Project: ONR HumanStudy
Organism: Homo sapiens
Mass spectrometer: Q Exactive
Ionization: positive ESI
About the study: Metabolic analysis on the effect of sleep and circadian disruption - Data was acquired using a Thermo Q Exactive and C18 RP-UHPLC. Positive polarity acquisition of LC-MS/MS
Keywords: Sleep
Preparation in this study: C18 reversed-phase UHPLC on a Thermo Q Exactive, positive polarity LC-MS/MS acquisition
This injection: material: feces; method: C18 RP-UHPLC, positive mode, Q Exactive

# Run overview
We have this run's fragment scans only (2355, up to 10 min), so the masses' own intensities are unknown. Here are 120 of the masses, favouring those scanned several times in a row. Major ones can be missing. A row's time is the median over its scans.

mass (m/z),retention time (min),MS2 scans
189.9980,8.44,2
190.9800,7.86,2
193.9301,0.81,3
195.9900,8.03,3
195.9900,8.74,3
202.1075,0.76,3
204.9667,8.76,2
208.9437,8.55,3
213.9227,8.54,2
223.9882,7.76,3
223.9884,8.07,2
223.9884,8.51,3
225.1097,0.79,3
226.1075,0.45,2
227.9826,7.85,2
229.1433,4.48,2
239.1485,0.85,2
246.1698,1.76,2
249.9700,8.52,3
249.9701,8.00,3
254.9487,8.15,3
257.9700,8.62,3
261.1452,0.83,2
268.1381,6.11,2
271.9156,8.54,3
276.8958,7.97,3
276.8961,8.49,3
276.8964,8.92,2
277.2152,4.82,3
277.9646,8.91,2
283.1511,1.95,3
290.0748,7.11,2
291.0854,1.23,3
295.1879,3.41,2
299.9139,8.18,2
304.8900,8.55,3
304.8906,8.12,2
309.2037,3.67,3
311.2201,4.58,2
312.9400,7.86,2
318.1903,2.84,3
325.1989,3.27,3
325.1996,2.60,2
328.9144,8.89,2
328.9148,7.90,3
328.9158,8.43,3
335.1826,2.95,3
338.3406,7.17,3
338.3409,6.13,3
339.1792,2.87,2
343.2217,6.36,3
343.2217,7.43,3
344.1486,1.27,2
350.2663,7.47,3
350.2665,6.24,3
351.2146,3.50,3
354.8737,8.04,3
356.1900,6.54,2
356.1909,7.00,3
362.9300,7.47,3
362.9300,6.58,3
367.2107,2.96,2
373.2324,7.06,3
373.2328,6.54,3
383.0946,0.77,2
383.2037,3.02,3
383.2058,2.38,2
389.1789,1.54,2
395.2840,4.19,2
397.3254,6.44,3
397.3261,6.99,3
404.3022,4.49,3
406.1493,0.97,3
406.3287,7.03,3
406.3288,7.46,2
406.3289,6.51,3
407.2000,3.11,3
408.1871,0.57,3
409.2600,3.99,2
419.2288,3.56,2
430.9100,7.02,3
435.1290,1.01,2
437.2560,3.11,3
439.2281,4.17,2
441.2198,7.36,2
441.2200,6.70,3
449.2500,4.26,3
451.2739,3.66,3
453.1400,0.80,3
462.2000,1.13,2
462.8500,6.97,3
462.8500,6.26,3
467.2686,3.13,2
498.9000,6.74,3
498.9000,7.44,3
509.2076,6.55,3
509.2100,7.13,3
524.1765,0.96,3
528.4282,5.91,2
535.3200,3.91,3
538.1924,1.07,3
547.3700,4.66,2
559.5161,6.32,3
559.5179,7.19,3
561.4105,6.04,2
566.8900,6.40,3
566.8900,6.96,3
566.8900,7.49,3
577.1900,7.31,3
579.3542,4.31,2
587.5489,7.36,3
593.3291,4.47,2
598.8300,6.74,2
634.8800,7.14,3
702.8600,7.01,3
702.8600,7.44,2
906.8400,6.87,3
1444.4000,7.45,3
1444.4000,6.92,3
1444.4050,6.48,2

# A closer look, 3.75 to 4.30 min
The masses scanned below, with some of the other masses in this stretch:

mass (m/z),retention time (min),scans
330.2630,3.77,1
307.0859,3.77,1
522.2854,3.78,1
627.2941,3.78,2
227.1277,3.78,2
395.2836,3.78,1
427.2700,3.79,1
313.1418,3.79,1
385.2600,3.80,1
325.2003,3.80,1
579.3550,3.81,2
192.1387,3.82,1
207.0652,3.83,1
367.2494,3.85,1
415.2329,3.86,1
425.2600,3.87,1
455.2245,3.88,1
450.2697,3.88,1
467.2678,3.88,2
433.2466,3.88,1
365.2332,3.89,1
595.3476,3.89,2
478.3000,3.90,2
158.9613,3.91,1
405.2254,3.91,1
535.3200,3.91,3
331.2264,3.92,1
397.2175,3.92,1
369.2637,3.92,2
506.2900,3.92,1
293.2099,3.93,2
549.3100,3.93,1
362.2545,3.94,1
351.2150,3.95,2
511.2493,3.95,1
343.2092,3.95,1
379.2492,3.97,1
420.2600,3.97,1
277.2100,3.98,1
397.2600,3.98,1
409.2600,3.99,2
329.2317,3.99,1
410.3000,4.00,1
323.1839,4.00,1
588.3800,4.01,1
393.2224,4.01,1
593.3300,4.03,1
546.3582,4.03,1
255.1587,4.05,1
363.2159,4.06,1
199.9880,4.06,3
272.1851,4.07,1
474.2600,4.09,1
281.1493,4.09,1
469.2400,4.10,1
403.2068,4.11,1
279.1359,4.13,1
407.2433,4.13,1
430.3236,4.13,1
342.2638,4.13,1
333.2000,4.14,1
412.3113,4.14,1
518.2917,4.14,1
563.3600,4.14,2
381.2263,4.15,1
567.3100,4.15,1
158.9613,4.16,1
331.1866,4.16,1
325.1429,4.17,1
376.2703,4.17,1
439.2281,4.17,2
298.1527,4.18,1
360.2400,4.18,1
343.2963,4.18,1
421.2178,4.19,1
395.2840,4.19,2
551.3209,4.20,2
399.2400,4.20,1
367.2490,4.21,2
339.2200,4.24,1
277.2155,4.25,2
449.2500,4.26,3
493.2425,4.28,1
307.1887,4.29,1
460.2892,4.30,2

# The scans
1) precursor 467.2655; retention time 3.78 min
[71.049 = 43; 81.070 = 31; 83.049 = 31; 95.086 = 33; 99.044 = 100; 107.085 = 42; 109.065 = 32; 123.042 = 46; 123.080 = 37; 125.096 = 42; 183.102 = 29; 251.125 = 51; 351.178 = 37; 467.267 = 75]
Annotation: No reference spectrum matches. No confident formula. By mass alone: 107.085 C8H11+, 95.086 C7H11+, 81.070 C6H9+.

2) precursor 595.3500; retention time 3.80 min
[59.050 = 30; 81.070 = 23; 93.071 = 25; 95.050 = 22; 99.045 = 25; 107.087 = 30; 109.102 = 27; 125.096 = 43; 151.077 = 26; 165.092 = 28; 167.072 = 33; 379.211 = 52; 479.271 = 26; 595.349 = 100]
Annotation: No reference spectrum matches. No confident formula. By mass alone: 109.102 C8H13+, 107.087 C8H11+, 99.045 C5H7O2+, 95.050 C6H7O+, 93.071 C7H9+, 81.070 C6H9+, 59.050 C3H7O+.

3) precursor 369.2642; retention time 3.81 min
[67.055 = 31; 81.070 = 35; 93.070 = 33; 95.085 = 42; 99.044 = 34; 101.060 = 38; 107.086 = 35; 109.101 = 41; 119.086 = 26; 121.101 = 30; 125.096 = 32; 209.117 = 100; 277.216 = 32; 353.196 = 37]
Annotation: Tentative composition C21H37O5+. This scan alone may not settle the call.
Assigned peaks: 67.055 = C5H7+; 81.070 = C6H9+; 93.070 = C7H9+; 95.085 = C7H11+; 99.044 = C5H7O2+; 101.060 = C5H9O2+; 107.086 = C8H11+; 109.101 = C8H13+; 119.086 = C9H11+; 121.101 = C9H13+; 209.117 = C12H17O3+; 277.216 = C18H29O2+ (C3H8O3 lost)

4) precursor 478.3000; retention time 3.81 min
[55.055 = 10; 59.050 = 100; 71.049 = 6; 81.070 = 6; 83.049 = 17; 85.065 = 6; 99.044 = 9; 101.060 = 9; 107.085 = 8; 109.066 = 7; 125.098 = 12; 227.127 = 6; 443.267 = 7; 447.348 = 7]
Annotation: C23H44NO9+; most likely C23H40O9 as [M+NH4]+. No structure assigned.
Assigned peaks: 55.055 = C4H7+; 59.050 = C3H7O+; 71.049 = C4H7O+; 81.070 = C6H9+; 83.049 = C5H7O+; 85.065 = C5H9O+; 99.044 = C5H7O2+; 101.060 = C5H9O2+; 107.085 = C8H11+; 109.066 = C7H9O+; 227.127 = C12H19O4+; 443.267 = C23H39O8+ (H2O + NH3 lost)

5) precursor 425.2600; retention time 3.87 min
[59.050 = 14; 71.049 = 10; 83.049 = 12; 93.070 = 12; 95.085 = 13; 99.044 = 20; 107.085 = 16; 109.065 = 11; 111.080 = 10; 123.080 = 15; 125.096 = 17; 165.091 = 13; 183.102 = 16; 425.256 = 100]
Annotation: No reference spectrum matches. No confident formula. By mass alone: 107.085 C8H11+, 95.085 C7H11+, 93.070 C7H9+, 59.050 C3H7O+.

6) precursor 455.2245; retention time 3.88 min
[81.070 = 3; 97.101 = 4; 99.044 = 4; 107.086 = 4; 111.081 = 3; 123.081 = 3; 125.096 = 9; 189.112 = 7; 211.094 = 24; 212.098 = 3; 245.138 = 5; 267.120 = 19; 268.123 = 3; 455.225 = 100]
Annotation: Tentative composition C21H36NaO9+.
Assigned peaks: 81.070 = C6H9+; 97.101 = C7H13+; 99.044 = C5H7O2+; 107.086 = C8H11+; 111.081 = C7H11O+; 189.112 = C9H17O4+; 211.094 = C9H16NaO4+; 267.120 = C12H20NaO5+; 455.225 = C21H36NaO9+ (precursor)

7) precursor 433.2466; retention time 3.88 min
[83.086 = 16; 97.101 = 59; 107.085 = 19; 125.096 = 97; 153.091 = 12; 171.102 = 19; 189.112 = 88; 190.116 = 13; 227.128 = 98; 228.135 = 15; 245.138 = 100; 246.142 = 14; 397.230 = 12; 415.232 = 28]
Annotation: Likely magnesium adduct ion: MgC18H39N3O5S+.

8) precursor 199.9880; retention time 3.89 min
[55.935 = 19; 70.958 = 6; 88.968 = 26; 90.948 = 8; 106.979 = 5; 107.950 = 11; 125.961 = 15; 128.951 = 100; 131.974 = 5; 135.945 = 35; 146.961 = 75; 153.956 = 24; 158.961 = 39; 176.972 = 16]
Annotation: Likely inorganic or metal-containing ion.

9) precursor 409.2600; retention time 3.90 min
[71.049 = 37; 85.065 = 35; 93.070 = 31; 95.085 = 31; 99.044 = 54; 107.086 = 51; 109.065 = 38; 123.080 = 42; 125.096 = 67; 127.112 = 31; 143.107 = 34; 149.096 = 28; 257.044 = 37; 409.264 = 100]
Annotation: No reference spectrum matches. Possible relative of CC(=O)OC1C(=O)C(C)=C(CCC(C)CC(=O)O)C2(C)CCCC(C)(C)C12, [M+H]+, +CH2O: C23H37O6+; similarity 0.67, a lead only. Ranked ion formulas (unconfirmed): C23H37O6+, score 0.24. By mass alone: 107.086 C8H11+, 95.085 C7H11+, 93.070 C7H9+.

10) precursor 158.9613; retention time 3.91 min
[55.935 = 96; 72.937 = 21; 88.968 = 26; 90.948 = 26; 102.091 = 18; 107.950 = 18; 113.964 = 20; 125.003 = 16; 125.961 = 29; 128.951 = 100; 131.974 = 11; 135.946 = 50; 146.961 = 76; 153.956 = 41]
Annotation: Likely salt cluster ion.

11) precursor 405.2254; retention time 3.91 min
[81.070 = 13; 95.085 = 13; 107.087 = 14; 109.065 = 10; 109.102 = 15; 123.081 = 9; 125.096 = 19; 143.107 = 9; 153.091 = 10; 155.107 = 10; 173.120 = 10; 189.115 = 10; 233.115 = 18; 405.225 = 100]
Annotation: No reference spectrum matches. No confident formula. By mass alone: 107.087 C8H11+, 95.085 C7H11+, 81.070 C6H9+.

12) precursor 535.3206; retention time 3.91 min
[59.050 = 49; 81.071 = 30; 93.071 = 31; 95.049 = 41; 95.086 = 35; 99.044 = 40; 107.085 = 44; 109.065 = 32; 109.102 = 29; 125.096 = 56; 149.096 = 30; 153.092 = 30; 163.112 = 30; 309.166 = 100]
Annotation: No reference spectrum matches. No confident formula. By mass alone: 109.102 C8H13+, 107.085 C8H11+, 95.086 C7H11+, 93.071 C7H9+, 81.071 C6H9+, 59.050 C3H7O+.

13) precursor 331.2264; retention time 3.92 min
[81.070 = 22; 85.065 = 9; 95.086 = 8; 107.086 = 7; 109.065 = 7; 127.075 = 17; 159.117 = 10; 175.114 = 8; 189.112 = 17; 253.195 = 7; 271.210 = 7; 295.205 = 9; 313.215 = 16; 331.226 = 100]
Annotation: Tentative composition C21H31O3+.
Assigned peaks: 81.070 = C6H9+; 85.065 = C5H9O+; 95.086 = C7H11+; 107.086 = C8H11+; 109.065 = C7H9O+; 127.075 = C7H11O2+; 159.117 = C12H15+; 253.195 = C19H25+ (C2H6O3 lost); 295.205 = C21H27O+ (2 H2O lost); 313.215 = C21H29O2+ (H2O lost); 331.226 = C21H31O3+ (precursor)

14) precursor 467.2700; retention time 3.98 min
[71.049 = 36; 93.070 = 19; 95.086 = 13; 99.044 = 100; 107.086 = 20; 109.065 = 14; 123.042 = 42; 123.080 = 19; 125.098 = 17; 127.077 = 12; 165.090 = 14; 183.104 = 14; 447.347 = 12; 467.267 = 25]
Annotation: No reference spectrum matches. No confident formula. By mass alone: 107.086 C8H11+, 95.086 C7H11+, 93.070 C7H9+.

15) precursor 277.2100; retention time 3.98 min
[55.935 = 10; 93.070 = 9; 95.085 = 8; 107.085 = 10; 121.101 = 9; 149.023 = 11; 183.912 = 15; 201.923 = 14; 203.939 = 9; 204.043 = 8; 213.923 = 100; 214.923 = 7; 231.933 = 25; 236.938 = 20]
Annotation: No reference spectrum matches. No confident formula.

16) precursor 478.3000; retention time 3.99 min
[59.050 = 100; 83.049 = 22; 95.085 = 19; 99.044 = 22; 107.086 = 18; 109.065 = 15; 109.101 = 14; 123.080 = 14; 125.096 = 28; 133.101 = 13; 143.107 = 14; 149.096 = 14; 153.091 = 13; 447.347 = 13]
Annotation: C23H44NO9+; most likely C23H40O9 as [M+NH4]+. No structure assigned.
Assigned peaks: 59.050 = C3H7O+; 83.049 = C5H7O+; 95.085 = C7H11+; 99.044 = C5H7O2+; 107.086 = C8H11+; 109.065 = C7H9O+; 109.101 = C8H13+; 133.101 = C10H13+; 143.107 = C8H15O2+; 149.096 = C10H13O+; 153.091 = C9H13O2+

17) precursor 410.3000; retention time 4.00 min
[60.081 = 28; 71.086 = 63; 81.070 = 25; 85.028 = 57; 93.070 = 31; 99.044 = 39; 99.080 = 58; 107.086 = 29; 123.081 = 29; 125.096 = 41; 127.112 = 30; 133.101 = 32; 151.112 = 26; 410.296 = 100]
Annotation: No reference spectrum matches. Ranked ion formulas (unconfirmed): C22H40N3O4+, score 0.36. By mass alone: 133.101 C10H13+, 107.086 C8H11+, 93.070 C7H9+, 85.028 C4H5O2+, 81.070 C6H9+, 71.086 C5H11+, 60.081 C3H10N+. Often a marker: 85.028 (the acylcarnitine marker); isomers are possible.

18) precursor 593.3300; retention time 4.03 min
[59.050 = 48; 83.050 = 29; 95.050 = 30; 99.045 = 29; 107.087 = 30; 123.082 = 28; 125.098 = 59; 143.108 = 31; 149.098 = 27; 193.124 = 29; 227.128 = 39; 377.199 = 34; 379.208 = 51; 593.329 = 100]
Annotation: C33H45N4O6+; most likely C33H44N4O6 as [M+H]+. No structure assigned. This scan alone may not settle the call.
Assigned peaks: 59.050 = C3H7O+; 83.050 = C5H7O+; 95.050 = C6H7O+; 99.045 = C5H7O2+; 107.087 = C8H11+; 377.199 = C22H25N4O2+; 379.208 = C21H31O6+; 593.329 = C33H45N4O6+ (precursor)
Possible structures for C33H44N4O6 [M+H]+ (probability): 34% Urobilinogen, CCC1=C(C)C(Cc2[nH]c(Cc3[nH]c(CC4NC(=O)C(C)=C4CC)c(C)c3CCC(=O)O)c(CCC(=O)O)c2C)NC1=O; 66% none of these

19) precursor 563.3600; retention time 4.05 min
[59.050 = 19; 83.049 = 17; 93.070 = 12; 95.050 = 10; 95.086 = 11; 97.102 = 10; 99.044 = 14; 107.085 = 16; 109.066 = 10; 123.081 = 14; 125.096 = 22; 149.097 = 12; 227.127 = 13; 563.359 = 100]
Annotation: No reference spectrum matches. Ranked ion formulas (unconfirmed): C32H51O8+, score 0.28. By mass alone: 149.097 C10H13O+, 109.066 C7H9O+, 107.085 C8H11+, 97.102 C7H13+, 95.086 C7H11+, 93.070 C7H9+, 59.050 C3H7O+.

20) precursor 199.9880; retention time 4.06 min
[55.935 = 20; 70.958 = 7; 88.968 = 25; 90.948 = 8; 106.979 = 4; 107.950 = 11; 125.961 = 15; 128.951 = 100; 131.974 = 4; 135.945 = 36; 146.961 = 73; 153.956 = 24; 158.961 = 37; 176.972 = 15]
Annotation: Likely inorganic or metal-containing ion.

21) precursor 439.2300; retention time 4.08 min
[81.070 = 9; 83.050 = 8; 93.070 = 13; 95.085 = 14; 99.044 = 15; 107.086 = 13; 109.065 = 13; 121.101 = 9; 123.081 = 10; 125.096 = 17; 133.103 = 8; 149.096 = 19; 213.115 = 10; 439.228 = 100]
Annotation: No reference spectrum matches. No confident formula. By mass alone: 121.101 C9H13+, 107.086 C8H11+, 95.085 C7H11+, 93.070 C7H9+, 83.050 C5H7O+, 81.070 C6H9+.

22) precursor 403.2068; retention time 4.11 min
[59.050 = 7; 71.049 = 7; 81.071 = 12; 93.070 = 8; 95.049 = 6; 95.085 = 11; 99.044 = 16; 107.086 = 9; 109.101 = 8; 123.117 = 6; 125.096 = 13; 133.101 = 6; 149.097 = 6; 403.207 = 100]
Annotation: A weak lead: MG 18:5;O2, C21H32O6, [M+Na]+. This ion alone may not settle the call.
Assigned peaks: 59.050 = C3H7O+; 71.049 = C4H7O+; 81.071 = C6H9+; 93.070 = C7H9+; 95.049 = C6H7O+; 95.085 = C7H11+; 99.044 = C5H7O2+; 107.086 = C8H11+; 109.101 = C8H13+; 123.117 = C9H15+; 133.101 = C10H13+; 149.097 = C10H13O+; 403.207 = C21H32NaO6+ (precursor)

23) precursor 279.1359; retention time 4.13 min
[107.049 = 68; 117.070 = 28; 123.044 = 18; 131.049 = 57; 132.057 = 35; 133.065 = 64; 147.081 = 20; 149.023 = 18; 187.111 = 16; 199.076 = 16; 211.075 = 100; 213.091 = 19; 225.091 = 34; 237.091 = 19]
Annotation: Tentative composition C19H19O2+.
Assigned peaks: 107.049 = C7H7O+; 117.070 = C9H9+; 123.044 = C7H7O2+; 131.049 = C9H7O+; 133.065 = C9H9O+; 147.081 = C10H11O+; 187.111 = C13H15O+ (C6H4O lost); 199.076 = C13H11O2+ (C6H8 lost); 211.075 = C14H11O2+ (C5H8 lost); 213.091 = C14H13O2+ (C5H6 lost); 225.091 = C15H13O2+ (C4H6 lost); 237.091 = C16H13O2+ (C3H6 lost)

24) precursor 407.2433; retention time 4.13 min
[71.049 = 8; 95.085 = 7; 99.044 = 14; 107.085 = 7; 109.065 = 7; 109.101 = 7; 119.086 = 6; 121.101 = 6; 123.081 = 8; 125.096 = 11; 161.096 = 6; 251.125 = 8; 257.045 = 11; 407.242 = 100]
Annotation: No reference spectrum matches. No confident formula. By mass alone: 121.101 C9H13+, 119.086 C9H11+, 109.101 C8H13+, 107.085 C8H11+, 95.085 C7H11+.

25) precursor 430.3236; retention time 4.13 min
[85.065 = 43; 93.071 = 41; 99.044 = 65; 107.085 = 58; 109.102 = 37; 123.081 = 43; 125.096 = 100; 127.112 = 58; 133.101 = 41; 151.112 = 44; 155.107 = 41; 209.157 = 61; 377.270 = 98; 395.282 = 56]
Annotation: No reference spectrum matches. No confident formula. By mass alone: 133.101 C10H13+, 109.102 C8H13+, 107.085 C8H11+, 93.071 C7H9+.

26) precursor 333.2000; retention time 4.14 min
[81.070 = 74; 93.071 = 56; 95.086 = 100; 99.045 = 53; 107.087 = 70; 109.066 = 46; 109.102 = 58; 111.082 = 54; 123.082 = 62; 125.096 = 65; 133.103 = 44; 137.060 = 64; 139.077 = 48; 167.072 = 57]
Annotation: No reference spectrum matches. No confident formula. By mass alone: 111.082 C7H11O+, 109.102 C8H13+, 107.087 C8H11+, 99.045 C5H7O2+, 95.086 C7H11+, 93.071 C7H9+, 81.070 C6H9+.

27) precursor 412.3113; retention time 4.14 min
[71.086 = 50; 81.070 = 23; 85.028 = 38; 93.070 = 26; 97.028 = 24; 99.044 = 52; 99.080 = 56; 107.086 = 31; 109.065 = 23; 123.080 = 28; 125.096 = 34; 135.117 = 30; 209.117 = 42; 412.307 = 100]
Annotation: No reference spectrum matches. No confident formula. By mass alone: 135.117 C10H15+, 107.086 C8H11+, 93.070 C7H9+, 85.028 C4H5O2+, 81.070 C6H9+, 71.086 C5H11+.

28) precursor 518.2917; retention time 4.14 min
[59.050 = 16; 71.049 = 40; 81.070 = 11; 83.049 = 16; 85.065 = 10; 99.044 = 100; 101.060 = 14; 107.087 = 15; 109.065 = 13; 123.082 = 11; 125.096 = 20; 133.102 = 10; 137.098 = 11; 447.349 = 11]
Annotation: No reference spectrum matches. No confident formula. By mass alone: 133.102 C10H13+, 107.087 C8H11+, 81.070 C6H9+, 59.050 C3H7O+.

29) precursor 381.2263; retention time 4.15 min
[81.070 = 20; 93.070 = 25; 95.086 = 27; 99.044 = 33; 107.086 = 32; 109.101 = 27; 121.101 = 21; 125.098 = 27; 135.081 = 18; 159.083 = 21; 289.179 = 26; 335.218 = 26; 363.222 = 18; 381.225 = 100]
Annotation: Appears at about the same time as scan 22, and the two masses fit one molecule, C21H32O6, as [M+Na]+ there and [M+H]+ here. The ion is then C21H33O6+.
Assigned peaks: 81.070 = C6H9+; 93.070 = C7H9+; 95.086 = C7H11+; 99.044 = C5H7O2+; 107.086 = C8H11+; 109.101 = C8H13+; 121.101 = C9H13+; 135.081 = C9H11O+; 289.179 = C18H25O3+ (C3H8O3 lost); 381.225 = C21H33O6+ (precursor)

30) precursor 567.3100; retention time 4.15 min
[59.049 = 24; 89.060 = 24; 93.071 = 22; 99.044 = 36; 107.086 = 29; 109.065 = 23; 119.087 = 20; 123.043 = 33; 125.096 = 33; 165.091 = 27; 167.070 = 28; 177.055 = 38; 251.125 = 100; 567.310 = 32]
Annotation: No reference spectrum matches. No confident formula. By mass alone: 107.086 C8H11+, 93.071 C7H9+, 89.060 C4H9O2+, 59.049 C3H7O+. Often a marker: 89.060 (polyethylene glycol unit); isomers are possible.

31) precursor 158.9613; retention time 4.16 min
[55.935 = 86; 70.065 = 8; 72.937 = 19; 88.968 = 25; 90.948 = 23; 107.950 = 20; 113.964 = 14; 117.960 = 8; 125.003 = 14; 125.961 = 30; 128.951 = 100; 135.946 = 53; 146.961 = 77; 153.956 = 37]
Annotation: Likely salt cluster ion.

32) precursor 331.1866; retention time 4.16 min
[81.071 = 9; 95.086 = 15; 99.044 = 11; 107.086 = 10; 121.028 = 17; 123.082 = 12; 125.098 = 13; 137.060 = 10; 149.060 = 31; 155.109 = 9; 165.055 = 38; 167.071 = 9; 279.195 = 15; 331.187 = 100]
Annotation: A weak lead: FA 18:4;O2, C18H28O4, [M+Na]+. This ion alone may not settle the call.
Assigned peaks: 81.071 = C6H9+; 95.086 = C7H11+; 99.044 = C5H7O2+; 107.086 = C8H11+; 121.028 = C7H5O2+; 137.060 = C8H9O2+; 149.060 = C9H9O2+; 165.055 = C9H9O3+; 167.071 = C9H11O3+; 331.187 = C18H28NaO4+ (precursor)

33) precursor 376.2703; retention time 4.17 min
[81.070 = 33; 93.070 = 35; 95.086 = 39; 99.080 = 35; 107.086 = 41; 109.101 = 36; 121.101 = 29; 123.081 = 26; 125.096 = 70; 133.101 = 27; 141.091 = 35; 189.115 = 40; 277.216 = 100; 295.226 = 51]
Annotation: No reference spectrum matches. Ranked ion formulas (unconfirmed): C19H38NO6+, score 0.65. Under C19H38NO6+: fragments: 295.226 C18H31O3+, 277.216 C18H29O2+, 141.091 C8H13O2+, 133.101 C10H13+, 121.101 C9H13+, 109.101 C8H13+, 107.086 C8H11+, 99.080 C6H11O+, 95.086 C7H11+, 93.070 C7H9+, 81.070 C6H9+.

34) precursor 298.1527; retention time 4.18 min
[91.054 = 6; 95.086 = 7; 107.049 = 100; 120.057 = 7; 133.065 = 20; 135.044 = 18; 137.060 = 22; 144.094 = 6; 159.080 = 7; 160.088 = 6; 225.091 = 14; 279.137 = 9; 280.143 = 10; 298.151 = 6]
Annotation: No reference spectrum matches. Ranked ion formulas (unconfirmed): C17H20N3O2+, score 0.28. By mass alone: 95.086 C7H11+, 91.054 C7H7+.

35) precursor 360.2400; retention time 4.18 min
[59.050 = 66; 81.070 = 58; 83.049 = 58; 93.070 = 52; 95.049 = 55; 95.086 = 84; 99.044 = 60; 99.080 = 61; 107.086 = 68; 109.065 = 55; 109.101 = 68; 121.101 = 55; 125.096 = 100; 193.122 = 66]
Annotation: C18H34NO6+; most likely C18H30O6 as [M+NH4]+. No structure assigned. This scan alone may not settle the call.
Assigned peaks: 59.050 = C3H7O+; 81.070 = C6H9+; 83.049 = C5H7O+; 93.070 = C7H9+; 95.049 = C6H7O+; 95.086 = C7H11+; 99.044 = C5H7O2+; 99.080 = C6H11O+; 107.086 = C8H11+; 109.065 = C7H9O+; 109.101 = C8H13+; 121.101 = C9H13+; 193.122 = C12H17O2+

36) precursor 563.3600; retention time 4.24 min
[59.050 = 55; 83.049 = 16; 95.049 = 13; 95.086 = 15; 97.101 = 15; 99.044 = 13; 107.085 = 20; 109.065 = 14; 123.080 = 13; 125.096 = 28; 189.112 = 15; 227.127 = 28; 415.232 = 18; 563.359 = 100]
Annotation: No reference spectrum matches. Ranked ion formulas (unconfirmed): C32H51O8+, score 0.28. By mass alone: 107.085 C8H11+, 97.101 C7H13+, 95.086 C7H11+, 59.050 C3H7O+.

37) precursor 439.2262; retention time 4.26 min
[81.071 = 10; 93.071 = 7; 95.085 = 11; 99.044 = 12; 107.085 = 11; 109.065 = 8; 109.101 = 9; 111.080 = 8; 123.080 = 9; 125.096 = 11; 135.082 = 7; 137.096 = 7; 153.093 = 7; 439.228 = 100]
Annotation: Tentative composition C21H36NaO8+. This ion alone may not settle the call.
Assigned peaks: 81.071 = C6H9+; 93.071 = C7H9+; 95.085 = C7H11+; 99.044 = C5H7O2+; 107.085 = C8H11+; 109.065 = C7H9O+; 109.101 = C8H13+; 111.080 = C7H11O+; 137.096 = C9H13O+; 439.228 = C21H36NaO8+ (precursor)

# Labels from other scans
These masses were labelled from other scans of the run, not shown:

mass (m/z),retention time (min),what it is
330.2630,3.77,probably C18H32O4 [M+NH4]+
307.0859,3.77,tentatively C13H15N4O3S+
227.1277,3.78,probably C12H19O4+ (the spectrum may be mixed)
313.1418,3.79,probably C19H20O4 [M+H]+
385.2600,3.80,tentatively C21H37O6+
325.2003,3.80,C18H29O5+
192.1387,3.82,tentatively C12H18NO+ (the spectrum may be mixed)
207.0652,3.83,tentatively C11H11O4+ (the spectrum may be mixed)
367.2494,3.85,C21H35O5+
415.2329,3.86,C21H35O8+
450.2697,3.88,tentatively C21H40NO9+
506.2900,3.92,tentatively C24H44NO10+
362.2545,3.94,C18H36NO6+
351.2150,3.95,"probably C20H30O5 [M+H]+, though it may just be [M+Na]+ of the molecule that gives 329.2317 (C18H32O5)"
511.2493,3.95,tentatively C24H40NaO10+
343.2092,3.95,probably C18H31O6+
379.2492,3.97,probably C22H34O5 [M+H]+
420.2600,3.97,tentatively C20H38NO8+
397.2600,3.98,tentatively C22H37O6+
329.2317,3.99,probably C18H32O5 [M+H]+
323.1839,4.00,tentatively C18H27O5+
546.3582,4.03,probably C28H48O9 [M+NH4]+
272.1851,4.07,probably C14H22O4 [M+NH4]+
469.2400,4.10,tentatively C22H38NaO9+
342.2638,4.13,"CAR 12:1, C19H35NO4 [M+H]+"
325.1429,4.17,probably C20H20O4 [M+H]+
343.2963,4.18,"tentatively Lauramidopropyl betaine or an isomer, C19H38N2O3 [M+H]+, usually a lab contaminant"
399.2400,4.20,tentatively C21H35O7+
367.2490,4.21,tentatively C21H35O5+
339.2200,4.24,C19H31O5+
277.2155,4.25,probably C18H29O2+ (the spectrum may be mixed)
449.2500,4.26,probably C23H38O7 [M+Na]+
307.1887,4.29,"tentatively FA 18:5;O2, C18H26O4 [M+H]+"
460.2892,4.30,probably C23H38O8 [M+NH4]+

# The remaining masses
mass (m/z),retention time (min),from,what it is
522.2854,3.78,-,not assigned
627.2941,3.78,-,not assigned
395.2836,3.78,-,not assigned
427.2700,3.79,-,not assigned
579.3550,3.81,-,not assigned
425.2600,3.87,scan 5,not assigned
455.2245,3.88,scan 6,tentatively C21H36NaO9+
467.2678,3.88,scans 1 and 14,not assigned
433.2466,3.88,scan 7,probably a magnesium adduct ion
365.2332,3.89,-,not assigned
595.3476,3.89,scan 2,not assigned
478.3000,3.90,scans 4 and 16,probably C23H40O9 [M+NH4]+
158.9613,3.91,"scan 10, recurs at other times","probably a salt cluster ion (perhaps background, or a peak's tail)"
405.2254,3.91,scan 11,not assigned
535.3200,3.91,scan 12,not assigned
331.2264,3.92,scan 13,tentatively C21H31O3+
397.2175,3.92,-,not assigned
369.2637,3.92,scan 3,tentatively C21H37O5+
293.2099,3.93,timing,probably [M+H-2H2O]+ of the molecule that gives 329.2317 (C18H32O5)
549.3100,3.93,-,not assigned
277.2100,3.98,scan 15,not assigned
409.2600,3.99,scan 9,not assigned
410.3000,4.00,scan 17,not assigned
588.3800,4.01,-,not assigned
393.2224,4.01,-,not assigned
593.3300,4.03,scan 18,probably C33H44N4O6 [M+H]+
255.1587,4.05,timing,probably [M+H]+ of the molecule that gives 272.1851 (C14H22O4)
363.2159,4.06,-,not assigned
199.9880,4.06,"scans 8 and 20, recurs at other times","probably an inorganic or metal-containing ion (perhaps background, or a peak's tail)"
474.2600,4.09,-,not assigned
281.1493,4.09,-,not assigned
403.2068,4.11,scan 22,"tentatively MG 18:5;O2, C21H32O6 [M+Na]+"
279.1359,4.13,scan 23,tentatively C19H19O2+
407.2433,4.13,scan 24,not assigned
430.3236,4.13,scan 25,not assigned
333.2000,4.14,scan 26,not assigned
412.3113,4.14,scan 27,not assigned
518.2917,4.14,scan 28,not assigned
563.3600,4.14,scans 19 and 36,not assigned
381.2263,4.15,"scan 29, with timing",probably [M+H]+ of the molecule that gives 403.2068 (tentatively MG 18:5;O2)
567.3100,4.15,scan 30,not assigned
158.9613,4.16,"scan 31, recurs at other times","probably a salt cluster ion (perhaps background, or a peak's tail)"
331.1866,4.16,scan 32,"tentatively FA 18:4;O2, C18H28O4 [M+Na]+"
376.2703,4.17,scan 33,not assigned
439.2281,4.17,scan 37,tentatively C21H36NaO8+
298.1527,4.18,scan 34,not assigned
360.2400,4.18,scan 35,probably C18H30O6 [M+NH4]+
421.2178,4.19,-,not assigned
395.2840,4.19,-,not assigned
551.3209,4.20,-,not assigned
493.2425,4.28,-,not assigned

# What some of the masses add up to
- At 3.99 min, 2 masses probably come from one molecule, C18H32O5: 329.2317 [M+H]+ and 293.2099 [M+H-2H2O]+.
- At 4.07 min, 2 masses probably come from one molecule, C14H22O4: 272.1851 [M+NH4]+ and 255.1587 [M+H]+.
- At 4.11 min, 2 masses probably come from one molecule, tentatively MG 18:5;O2 (C21H32O6): 403.2068 [M+Na]+ and 381.2263 [M+H]+.